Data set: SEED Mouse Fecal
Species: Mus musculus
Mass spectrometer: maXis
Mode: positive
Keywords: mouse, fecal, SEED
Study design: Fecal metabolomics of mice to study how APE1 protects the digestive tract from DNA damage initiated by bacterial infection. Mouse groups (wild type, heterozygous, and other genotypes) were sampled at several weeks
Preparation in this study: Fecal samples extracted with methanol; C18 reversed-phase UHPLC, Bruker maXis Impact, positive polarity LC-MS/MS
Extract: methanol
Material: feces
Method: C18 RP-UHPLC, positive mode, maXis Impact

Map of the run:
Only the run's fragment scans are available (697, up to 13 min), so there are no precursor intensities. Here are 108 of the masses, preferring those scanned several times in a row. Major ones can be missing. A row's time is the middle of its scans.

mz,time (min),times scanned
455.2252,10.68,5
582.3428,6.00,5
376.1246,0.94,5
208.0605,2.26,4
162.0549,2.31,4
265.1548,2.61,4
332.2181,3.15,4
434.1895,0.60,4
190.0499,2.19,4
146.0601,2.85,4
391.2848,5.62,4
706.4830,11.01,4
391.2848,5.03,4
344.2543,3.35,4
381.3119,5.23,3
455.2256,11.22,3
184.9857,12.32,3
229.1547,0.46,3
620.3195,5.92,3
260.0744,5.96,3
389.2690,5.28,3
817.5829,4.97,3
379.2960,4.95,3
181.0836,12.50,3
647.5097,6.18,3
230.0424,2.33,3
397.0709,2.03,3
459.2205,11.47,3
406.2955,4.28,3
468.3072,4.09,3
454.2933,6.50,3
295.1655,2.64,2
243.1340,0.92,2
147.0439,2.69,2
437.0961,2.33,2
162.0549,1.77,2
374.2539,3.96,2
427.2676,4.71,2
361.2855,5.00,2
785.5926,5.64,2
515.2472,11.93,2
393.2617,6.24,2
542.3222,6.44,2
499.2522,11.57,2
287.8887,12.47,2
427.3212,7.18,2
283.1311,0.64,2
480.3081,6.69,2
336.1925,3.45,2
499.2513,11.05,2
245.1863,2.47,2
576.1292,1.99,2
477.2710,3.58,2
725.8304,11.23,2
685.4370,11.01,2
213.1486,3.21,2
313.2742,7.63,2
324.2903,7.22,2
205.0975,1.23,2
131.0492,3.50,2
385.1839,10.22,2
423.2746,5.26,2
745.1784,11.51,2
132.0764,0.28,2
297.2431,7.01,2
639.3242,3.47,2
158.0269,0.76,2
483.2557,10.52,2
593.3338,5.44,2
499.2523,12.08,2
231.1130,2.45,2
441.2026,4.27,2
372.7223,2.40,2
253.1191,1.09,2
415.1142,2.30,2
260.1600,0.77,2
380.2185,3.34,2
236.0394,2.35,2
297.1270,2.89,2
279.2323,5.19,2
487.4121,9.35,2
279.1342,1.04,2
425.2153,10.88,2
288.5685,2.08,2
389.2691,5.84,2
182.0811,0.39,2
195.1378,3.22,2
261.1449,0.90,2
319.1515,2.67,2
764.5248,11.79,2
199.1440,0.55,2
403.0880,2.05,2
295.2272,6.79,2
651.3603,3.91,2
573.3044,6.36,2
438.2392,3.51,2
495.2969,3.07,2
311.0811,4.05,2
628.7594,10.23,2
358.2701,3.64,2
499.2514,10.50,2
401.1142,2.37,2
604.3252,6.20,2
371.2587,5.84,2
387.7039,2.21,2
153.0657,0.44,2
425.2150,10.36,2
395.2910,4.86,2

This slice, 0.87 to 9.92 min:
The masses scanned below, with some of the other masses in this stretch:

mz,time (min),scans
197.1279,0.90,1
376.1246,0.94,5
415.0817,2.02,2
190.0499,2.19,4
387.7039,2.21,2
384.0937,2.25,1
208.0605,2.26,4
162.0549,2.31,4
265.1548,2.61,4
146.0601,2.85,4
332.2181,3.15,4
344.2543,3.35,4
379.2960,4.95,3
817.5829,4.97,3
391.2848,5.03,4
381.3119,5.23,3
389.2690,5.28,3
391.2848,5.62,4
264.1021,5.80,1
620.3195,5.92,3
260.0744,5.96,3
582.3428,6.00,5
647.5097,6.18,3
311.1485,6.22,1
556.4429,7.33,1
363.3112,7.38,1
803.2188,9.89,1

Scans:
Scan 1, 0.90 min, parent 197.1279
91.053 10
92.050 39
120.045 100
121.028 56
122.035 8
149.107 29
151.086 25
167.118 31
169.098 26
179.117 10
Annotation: Best ion formula, uncertain: C10H17N2O2+. A better scan would help confirm this. (p = 0.63).
Peak formulas, by exact mass: m/z 91.053 C7H7+ | m/z 92.050 C6H6N+ | m/z 120.045 C7H6NO+ | m/z 149.107 C9H13N2+ (loss of CH4O2) | m/z 167.118 C9H15N2O+ (loss of CH2O)
Ranked candidates for C10H13NO2 [M+NH4]+: Methyl l-phenylalaninate, COC(=O)C(N)Cc1ccccc1 23% | not listed 77%

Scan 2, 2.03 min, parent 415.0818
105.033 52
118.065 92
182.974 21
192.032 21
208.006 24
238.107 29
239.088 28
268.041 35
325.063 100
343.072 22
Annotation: Small ions: 118.065 C8H8N+.

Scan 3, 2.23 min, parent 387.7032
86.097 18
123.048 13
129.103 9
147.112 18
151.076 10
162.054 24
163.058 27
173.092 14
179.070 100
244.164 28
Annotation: Small ions: 173.092 C7H13N2O3+, 151.076 C9H11O2+, 147.112 C6H15N2O2+, 129.103 C6H13N2O+, 86.097 C5H12N+. Often a marker: 86.097 (leucine or isoleucine immonium); isomers are possible.

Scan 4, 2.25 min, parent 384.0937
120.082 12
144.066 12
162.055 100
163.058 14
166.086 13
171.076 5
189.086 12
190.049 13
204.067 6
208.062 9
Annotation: Ion C16H18NO10+, likely [M+H]+ of C16H17NO10; structure open. (p = 0.85). Likely class: Organooxygen compounds. A better scan would help confirm this.
Peak formulas, by exact mass: m/z 144.066 C6H10NO3+ | m/z 162.055 C9H8NO2+ | m/z 166.086 C9H12NO2+

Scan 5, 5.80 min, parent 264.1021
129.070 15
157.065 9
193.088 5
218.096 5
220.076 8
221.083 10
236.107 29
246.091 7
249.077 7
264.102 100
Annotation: Ion C17H14NO2+, likely [M+H]+ of C17H13NO2; structure open. A better scan would help confirm this. (p = 0.72).
Peak formulas, by exact mass: m/z 129.070 C10H9+ | m/z 157.065 C11H9O+ | m/z 193.088 C14H11N+• | m/z 218.096 C16H12N+ (loss of CH2O2) | m/z 220.076 C15H10NO+ (loss of C2H4O) | m/z 221.083 C15H11NO+• | m/z 236.107 C16H14NO+ (loss of CO) | m/z 246.091 C17H12NO+ (loss of H2O) | m/z 264.102 C17H14NO2+ precursor

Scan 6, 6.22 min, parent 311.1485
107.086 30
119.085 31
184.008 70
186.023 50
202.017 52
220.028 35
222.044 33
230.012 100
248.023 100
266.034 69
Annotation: Small ions: 119.085 C9H11+, 107.086 C8H11+.

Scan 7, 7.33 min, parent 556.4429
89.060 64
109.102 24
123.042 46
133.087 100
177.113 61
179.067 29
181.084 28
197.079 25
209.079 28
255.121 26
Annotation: Composition C28H62NO9+; not identified further. A better scan would help confirm this.

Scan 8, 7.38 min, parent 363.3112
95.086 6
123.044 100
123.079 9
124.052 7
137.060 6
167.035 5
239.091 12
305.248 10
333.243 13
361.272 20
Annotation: Small ions: 137.060 C8H9O2+, 123.044 C7H7O2+, 95.086 C7H11+.

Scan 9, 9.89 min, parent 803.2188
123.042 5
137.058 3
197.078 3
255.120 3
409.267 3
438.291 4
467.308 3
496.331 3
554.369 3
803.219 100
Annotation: No annotation.

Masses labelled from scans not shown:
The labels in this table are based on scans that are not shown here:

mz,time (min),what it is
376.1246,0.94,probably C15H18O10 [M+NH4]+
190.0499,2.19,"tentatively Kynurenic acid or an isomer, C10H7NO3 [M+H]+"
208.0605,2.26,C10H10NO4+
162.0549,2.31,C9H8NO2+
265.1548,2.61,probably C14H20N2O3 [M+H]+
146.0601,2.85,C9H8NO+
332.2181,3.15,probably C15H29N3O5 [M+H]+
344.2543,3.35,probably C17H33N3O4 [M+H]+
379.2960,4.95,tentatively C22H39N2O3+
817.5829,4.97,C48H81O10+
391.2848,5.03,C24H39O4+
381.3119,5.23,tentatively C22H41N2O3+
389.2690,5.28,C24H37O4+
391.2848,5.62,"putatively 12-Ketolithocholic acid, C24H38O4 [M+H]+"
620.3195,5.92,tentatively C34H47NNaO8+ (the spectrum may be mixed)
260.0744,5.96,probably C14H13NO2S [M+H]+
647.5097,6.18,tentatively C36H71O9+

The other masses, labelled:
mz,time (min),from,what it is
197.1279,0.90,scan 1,tentatively C10H17N2O2+
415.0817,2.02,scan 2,not assigned
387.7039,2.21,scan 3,not assigned
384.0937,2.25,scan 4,probably C16H17NO10 [M+H]+
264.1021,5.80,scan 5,probably C17H13NO2 [M+H]+
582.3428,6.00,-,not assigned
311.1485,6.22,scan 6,not assigned
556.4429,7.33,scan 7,probably C28H62NO9+
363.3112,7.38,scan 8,not assigned
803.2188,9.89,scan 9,not assigned